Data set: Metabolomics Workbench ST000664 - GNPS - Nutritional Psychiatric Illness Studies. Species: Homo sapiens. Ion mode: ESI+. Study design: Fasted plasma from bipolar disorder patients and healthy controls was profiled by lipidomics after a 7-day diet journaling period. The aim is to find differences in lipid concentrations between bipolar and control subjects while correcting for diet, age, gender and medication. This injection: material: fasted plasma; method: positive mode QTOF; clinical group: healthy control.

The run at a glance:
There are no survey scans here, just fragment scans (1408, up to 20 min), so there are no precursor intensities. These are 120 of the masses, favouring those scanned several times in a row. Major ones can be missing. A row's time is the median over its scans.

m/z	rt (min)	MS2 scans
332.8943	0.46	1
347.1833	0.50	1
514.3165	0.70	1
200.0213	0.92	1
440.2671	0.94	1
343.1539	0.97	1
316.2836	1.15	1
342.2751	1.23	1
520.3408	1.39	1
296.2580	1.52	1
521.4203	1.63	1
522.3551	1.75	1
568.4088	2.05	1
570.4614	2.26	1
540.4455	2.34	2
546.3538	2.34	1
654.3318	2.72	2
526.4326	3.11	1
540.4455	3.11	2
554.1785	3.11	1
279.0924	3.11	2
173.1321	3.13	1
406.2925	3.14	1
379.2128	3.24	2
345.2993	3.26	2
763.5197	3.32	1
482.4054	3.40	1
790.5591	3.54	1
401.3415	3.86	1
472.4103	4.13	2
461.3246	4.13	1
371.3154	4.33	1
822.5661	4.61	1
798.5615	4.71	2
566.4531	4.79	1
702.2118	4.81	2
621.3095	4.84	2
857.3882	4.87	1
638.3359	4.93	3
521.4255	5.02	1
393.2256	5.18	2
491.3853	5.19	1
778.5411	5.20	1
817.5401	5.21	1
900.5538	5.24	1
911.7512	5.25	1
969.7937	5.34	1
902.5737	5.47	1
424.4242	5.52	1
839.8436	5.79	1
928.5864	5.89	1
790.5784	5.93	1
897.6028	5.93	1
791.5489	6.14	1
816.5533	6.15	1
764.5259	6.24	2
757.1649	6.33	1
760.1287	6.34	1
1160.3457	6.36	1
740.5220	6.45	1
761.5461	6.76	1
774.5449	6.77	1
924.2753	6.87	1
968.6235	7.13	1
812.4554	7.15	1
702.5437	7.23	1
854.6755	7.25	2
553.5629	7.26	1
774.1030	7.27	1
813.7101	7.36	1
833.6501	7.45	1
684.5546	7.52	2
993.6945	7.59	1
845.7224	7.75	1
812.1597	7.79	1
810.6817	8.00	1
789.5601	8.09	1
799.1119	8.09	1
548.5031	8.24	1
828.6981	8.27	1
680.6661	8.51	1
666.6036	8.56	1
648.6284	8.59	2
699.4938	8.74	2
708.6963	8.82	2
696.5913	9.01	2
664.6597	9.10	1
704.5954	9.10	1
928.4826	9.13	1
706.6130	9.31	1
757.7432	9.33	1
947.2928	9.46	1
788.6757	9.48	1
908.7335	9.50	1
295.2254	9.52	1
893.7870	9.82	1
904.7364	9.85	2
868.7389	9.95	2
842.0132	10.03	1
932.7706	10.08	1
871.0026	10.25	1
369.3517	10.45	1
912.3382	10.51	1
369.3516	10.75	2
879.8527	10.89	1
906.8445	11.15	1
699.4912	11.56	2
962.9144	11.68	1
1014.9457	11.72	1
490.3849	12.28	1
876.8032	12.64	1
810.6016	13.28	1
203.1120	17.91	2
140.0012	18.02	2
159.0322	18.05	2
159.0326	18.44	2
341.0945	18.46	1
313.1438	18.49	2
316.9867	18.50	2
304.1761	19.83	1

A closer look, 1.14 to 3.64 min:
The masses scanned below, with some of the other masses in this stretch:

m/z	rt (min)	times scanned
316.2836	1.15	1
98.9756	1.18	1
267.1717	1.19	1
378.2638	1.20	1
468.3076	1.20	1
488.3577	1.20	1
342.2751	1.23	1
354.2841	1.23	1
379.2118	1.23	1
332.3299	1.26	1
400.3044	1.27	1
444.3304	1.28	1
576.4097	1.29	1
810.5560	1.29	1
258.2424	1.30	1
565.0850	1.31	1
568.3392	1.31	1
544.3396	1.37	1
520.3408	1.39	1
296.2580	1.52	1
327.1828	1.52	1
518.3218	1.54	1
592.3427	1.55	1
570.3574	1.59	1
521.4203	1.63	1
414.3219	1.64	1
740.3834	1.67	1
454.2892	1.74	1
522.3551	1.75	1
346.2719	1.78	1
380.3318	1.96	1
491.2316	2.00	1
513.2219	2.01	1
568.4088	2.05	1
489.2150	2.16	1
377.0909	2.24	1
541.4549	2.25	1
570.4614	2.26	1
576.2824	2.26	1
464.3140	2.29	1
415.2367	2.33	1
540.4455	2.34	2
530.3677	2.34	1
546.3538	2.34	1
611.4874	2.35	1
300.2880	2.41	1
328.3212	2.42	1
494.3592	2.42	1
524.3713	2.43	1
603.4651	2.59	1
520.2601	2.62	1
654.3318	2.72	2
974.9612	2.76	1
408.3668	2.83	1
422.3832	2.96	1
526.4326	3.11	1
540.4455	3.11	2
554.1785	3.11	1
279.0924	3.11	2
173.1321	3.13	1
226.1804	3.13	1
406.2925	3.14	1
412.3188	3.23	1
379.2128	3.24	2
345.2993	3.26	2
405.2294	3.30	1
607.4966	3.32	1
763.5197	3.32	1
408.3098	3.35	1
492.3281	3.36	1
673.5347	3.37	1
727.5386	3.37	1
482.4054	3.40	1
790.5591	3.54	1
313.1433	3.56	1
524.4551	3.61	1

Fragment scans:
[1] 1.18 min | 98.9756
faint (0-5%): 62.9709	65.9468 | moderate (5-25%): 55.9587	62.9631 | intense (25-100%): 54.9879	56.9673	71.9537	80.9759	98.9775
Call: Likely inorganic or metal-containing ion. Confidence 0.80.

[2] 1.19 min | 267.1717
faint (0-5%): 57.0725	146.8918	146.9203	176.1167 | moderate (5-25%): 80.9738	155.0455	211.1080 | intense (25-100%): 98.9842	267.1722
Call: [M+H]+ of C12H27O4P, probably Tributyl phosphate, CCCCOP(=O)(OCCCC)OCCCC. Confidence 0.70. Class: Organic phosphoric acids and derivatives. This scan alone may not settle the call.
Possible structures for C12H27O4P [M+H]+ (probability):
  Tributyl phosphate, CCCCOP(=O)(OCCCC)OCCCC (0.70)
  Triisobutyl phosphate, CC(C)COP(=O)(OCC(C)C)OCC(C)C (0.05)
  not listed (0.25)
Peaks:
  80.9738 = H2O3P+
  98.9842 = H4O4P+
  267.1722 = C12H28O4P+ precursor

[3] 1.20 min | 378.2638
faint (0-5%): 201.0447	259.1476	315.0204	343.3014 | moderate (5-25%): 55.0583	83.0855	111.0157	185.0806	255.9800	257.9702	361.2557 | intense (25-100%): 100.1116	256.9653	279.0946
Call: C22H36NO4+; most likely C22H35NO4 as [M+H]+. No structure assigned. Confidence 0.92.
Peaks:
  83.0855 = C6H11+
  100.1116 = C6H14N+
  185.0806 = C9H13O4+

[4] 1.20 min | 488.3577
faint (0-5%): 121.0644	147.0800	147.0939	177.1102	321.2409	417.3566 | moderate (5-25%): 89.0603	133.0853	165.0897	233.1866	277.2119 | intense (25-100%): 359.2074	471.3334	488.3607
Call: [M+NH4]+ of C26H46O7, probably CC(C)(C)CC(C)(C)c1ccc(OCCOCCOCCOCCOCCOCCO)cc1. Confidence 0.77.
Possible structures for C26H46O7 [M+NH4]+ (probability):
  CC(C)(C)CC(C)(C)c1ccc(OCCOCCOCCOCCOCCOCCO)cc1 (0.77)
  not listed (0.23)
Peaks:
  121.0644 = C8H9O+
  359.2074 = C18H31O7+
  417.3566 = C24H49O5+ (C2HNO2 lost)
  471.3334 = C26H47O7+ (NH3 lost)
  488.3607 = C26H50NO7+ precursor

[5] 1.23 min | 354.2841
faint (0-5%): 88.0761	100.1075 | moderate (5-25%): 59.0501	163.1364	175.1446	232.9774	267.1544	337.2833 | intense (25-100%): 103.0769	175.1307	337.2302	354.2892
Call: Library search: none. No confident formula. Low-mass fragments fit 88.0761 C4H10NO+, 59.0501 C3H7O+.

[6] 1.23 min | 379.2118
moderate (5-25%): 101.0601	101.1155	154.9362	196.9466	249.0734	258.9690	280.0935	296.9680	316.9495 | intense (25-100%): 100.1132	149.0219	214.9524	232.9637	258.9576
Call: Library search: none. No confident formula. Low-mass fragments fit 101.0601 C5H9O2+, 100.1132 C6H14N+.

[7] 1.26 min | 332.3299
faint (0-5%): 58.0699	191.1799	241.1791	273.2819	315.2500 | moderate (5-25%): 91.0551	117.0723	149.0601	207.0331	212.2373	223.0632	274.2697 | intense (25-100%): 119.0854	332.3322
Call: [M]+ of C23H42N; a weak lead is dodecyl-[(4-ethylphenyl)methyl]-dimethylazanium, CCCCCCCCCCCC[N+](C)(C)Cc1ccc(CC)cc1 or something close to it. Confidence 0.57.
Peaks:
  91.0551 = C7H7+
  119.0854 = C9H11+
  191.1799 = C14H23+
  212.2373 = C14H30N+
  332.3322 = C23H42N+ precursor

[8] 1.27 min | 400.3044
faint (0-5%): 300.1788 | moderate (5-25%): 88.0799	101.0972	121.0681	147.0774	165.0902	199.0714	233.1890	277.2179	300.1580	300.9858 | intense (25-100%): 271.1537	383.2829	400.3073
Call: Tentative composition C22H42NO5+. This scan alone may not settle the call.

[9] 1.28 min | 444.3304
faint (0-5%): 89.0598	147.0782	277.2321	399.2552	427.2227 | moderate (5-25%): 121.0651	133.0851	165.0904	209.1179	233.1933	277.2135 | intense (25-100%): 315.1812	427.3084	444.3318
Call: [M+NH4]+ of C24H42O6, probably CC(C)(C)CC(C)(C)c1ccc(OCCOCCOCCOCCOCCO)cc1. Confidence 0.73. Class: Benzene and substituted derivatives.
Possible structures for C24H42O6 [M+NH4]+ (probability):
  CC(C)(C)CC(C)(C)c1ccc(OCCOCCOCCOCCOCCO)cc1 (0.73)
  CCCCCC(C)(C)c1ccc(OCCOCCOCCOCCOCCO)cc1 (0.05)
  not listed (0.22)
Peaks:
  121.0651 = C8H9O+
  165.0904 = C10H13O2+
  209.1179 = C12H17O3+
  315.1812 = C16H27O6+
  427.3084 = C24H43O6+ (NH3 lost)
  444.3318 = C24H46NO6+ precursor

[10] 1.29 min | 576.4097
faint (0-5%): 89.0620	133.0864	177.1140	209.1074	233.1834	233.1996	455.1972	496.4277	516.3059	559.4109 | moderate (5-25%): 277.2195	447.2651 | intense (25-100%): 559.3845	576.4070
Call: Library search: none. No confident formula. Neutral losses: NH3 to 559.3845. Low-mass fragments fit 133.0864 C6H13O3+.

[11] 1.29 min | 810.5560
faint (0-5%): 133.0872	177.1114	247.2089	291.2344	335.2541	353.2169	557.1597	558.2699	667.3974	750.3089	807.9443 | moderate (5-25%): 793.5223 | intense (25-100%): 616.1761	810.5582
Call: C41H80NO14+; most likely C41H76O14 as [M+NH4]+. No structure assigned.

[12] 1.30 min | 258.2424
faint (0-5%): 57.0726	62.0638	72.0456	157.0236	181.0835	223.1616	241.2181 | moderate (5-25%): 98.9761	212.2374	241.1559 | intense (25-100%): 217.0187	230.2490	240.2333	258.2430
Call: C15H32NO2+; most likely C15H31NO2 as [M+H]+. No structure assigned. Confidence 0.94.
Peaks:
  212.2374 = C14H30N+ (CH2O2 lost)
  230.2490 = C14H32NO+ (CO lost)
  240.2333 = C15H30NO+ (H2O lost)
  258.2430 = C15H32NO2+ precursor

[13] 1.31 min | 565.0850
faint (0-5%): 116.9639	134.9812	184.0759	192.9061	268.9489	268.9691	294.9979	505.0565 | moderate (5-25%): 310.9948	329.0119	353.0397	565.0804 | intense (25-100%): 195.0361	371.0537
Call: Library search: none. Tentative formulas, best first: C19H28NaO14P2+, score 0.15.

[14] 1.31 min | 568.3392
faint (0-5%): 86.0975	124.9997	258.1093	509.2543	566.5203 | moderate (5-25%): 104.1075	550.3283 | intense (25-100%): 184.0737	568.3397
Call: Fragments are those of a lysophosphatidylcholine. Mass fits LPC 22:6, C30H50NO7P, as [M+H]+. The chain is known only by its carbons and double bonds.
Peaks:
  86.0975 = C5H12N+
  104.1075 = C5H14NO+
  124.9997 = C2H6O4P+
  184.0737 = C5H15NO4P+
  550.3283 = C30H49NO6P+ (H2O lost)
  568.3397 = C30H51NO7P+ precursor

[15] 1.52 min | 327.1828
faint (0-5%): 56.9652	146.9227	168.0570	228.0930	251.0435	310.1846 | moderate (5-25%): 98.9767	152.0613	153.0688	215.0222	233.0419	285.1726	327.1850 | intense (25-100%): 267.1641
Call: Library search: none. Tentative formulas, best first: C16H28N2O3P+, score 0.18. Neutral losses: C2H2O to 285.1726.

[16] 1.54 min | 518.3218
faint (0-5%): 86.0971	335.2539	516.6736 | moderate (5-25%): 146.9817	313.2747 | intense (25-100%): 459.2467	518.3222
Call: Tentatively the lipid LPC 16:0 (C24H50NO7P, [M+Na]+). Confidence 0.63.
Peaks:
  146.9817 = C2H5NaO4P+
  313.2747 = C19H37O3+
  459.2467 = C21H41NaO7P+ (C3H9N lost)
  518.3222 = C24H50NNaO7P+ precursor

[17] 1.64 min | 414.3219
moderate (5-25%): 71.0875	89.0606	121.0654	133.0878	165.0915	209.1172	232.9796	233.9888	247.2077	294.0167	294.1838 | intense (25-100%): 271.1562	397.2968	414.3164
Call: C23H44NO5+; most likely C23H40O5 as [M+NH4]+. No structure assigned. This scan alone may not settle the call. Confidence 0.88.
Possible structures for C23H40O5 [M+NH4]+ (probability):
  CCCCCCC(C)(C)c1ccc(OCCOCCOCCOCCO)cc1 (0.33)
  nonoxynol 4, CCCCCCCCCc1ccc(OCCOCCOCCOCCO)cc1 (0.08)
  not listed (0.59)
Peaks:
  121.0654 = C8H9O+
  165.0915 = C10H13O2+
  209.1172 = C12H17O3+
  397.2968 = C23H41O5+ (NH3 lost)

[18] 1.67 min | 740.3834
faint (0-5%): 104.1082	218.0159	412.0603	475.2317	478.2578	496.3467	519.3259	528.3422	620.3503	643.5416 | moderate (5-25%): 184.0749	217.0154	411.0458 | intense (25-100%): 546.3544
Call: Formula C40H47F2N9O3 ([M+H]+), rings plus double bonds: 21. No structure assigned.

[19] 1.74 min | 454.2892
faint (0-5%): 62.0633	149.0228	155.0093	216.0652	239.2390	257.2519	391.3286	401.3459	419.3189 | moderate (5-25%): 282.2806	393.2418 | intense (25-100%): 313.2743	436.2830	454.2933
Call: Tentatively the lipid LPE 16:0 (C21H44NO7P, [M+H]+). Confidence 0.60.
Peaks:
  282.2806 = C18H36NO+
  313.2743 = C19H37O3+
  393.2418 = C19H38O6P+ (C2H7NO lost)
  436.2830 = C21H43NO6P+ (H2O lost)
  454.2933 = C21H45NO7P+ precursor

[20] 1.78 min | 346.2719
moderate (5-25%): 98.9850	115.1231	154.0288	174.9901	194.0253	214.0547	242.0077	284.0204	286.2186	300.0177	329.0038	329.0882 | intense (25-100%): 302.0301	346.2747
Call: Tentative composition C22H36NO2+. This scan alone may not settle the call.

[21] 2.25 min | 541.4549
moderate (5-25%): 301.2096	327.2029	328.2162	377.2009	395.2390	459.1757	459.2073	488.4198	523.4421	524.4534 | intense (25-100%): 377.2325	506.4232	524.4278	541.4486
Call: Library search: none. No confident formula. Neutral losses: NH3 to 524.4278.

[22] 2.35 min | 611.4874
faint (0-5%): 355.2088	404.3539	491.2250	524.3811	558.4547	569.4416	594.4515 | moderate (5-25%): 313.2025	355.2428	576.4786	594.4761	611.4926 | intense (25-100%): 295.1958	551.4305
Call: Tentative composition C36H67O7+. Another ion of the same compound would help confirm this.

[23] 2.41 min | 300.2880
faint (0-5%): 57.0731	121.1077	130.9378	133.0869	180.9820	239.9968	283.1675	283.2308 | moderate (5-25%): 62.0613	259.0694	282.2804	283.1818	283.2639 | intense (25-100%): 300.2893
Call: Lipid: NAE 16:0 (C18H37NO2, [M+H]+).
Peaks:
  282.2804 = C18H36NO+ (H2O lost)
  283.2639 = C18H35O2+ (NH3 lost)
  300.2893 = C18H38NO2+ precursor

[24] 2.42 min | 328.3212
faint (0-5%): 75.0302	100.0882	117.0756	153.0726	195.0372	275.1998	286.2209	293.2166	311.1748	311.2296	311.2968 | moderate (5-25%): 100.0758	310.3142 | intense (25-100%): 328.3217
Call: Composition C20H42NO2+; not identified further.

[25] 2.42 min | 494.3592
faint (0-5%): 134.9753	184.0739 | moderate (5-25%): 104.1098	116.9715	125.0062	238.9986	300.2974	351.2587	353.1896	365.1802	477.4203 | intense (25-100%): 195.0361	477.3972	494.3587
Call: Tentative composition C25H53NO6P+.

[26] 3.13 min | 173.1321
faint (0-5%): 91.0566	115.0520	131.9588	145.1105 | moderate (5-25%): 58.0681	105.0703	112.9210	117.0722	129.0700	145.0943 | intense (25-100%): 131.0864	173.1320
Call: Composition C13H17+; not identified further. Confidence 0.96.
Peaks:
  105.0703 = C8H9+ (C5H8 lost)
  129.0700 = C10H9+ (C3H8 lost)
  131.0864 = C10H11+ (C3H6 lost)
  173.1320 = C13H17+ precursor

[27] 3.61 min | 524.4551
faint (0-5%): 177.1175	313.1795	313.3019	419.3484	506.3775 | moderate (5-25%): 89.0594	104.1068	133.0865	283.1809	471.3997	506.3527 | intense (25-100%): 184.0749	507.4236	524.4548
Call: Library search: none. No confident formula. Low-mass fragments fit 133.0865 C6H13O3+, 104.1068 C5H14NO+, 89.0594 C4H9O2+.

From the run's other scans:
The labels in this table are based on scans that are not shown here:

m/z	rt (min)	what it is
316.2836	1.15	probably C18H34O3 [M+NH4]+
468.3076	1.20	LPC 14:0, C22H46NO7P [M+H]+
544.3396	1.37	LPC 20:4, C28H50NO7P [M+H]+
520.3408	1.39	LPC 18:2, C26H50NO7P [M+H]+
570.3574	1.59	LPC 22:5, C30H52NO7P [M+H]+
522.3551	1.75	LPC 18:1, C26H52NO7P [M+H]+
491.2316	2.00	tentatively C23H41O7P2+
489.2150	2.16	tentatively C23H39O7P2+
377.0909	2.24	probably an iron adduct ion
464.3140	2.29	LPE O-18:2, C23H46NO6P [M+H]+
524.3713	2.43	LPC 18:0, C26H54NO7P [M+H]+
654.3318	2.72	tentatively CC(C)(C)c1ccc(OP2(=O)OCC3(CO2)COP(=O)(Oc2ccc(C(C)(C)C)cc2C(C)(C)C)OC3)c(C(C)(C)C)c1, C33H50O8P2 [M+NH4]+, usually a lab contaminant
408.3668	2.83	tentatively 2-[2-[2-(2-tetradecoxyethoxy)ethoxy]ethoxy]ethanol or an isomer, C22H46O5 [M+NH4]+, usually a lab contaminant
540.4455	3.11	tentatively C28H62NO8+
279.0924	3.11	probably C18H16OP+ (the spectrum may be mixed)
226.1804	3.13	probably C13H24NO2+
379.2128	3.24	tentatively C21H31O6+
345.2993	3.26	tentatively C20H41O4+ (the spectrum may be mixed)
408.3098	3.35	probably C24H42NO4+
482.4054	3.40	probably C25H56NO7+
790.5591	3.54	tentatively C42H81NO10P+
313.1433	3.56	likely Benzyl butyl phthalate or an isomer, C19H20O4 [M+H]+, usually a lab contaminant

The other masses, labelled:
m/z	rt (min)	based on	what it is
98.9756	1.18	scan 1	probably an inorganic or metal-containing ion
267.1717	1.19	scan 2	likely Tributyl phosphate, C12H27O4P [M+H]+, usually a lab contaminant
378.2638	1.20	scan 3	probably C22H35NO4 [M+H]+
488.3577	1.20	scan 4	likely CC(C)(C)CC(C)(C)c1ccc(OCCOCCOCCOCCOCCOCCO)cc1, C26H46O7 [M+NH4]+, usually a lab contaminant
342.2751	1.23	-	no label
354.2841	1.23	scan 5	no label
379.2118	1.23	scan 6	no label
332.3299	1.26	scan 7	tentatively dodecyl-[(4-ethylphenyl)methyl]-dimethylazanium or an isomer, C23H42N [M]+, usually a lab contaminant
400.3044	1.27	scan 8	tentatively C22H42NO5+, in a PEG-type series, so probably a contaminant
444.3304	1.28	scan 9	likely CC(C)(C)CC(C)(C)c1ccc(OCCOCCOCCOCCOCCO)cc1, C24H42O6 [M+NH4]+, usually a lab contaminant
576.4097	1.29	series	likely an ethoxylated polymer, in a series 44.026 Da apart in neutral mass
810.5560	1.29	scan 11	probably C41H76O14 [M+NH4]+
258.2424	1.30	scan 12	probably C15H31NO2 [M+H]+
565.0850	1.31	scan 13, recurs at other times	no label (perhaps background, or a peak's tail)
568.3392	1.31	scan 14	LPC 22:6, C30H50NO7P [M+H]+
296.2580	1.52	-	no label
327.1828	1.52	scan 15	no label
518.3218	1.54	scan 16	tentatively LPC 16:0, C24H50NO7P [M+Na]+
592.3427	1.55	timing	probably [M+Na]+ of the molecule that gives 570.3574 (LPC 22:5)
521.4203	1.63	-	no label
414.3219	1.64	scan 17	probably C23H40O5 [M+NH4]+
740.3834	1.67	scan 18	probably C40H47F2N9O3 [M+H]+
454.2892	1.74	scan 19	tentatively LPE 16:0, C21H44NO7P [M+H]+
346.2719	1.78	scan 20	tentatively C22H36NO2+
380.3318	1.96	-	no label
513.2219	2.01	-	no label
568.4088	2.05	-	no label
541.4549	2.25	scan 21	no label
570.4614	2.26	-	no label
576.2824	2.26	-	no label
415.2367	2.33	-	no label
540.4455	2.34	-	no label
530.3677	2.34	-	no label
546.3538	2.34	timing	probably [M+Na]+ of the molecule that gives 524.3713 (LPC 18:0)
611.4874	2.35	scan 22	tentatively C36H67O7+
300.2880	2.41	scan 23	NAE 16:0, C18H37NO2 [M+H]+
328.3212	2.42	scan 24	probably C20H42NO2+
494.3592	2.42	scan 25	tentatively C25H53NO6P+
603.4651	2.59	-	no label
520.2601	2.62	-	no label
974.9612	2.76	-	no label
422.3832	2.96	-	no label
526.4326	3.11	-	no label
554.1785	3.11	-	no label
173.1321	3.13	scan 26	C13H17+
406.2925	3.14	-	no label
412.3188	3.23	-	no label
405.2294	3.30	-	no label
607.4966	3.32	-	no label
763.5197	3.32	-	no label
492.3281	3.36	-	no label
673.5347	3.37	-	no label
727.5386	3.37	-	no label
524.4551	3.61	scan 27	no label

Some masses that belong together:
- At 1.59 min, 2 masses probably come from one molecule, LPC 22:5 (C30H52NO7P): 570.3574 [M+H]+ and 592.3427 [M+Na]+.
- At 2.43 min, 2 masses probably come from one molecule, LPC 18:0 (C26H54NO7P): 524.3713 [M+H]+ and 546.3538 [M+Na]+.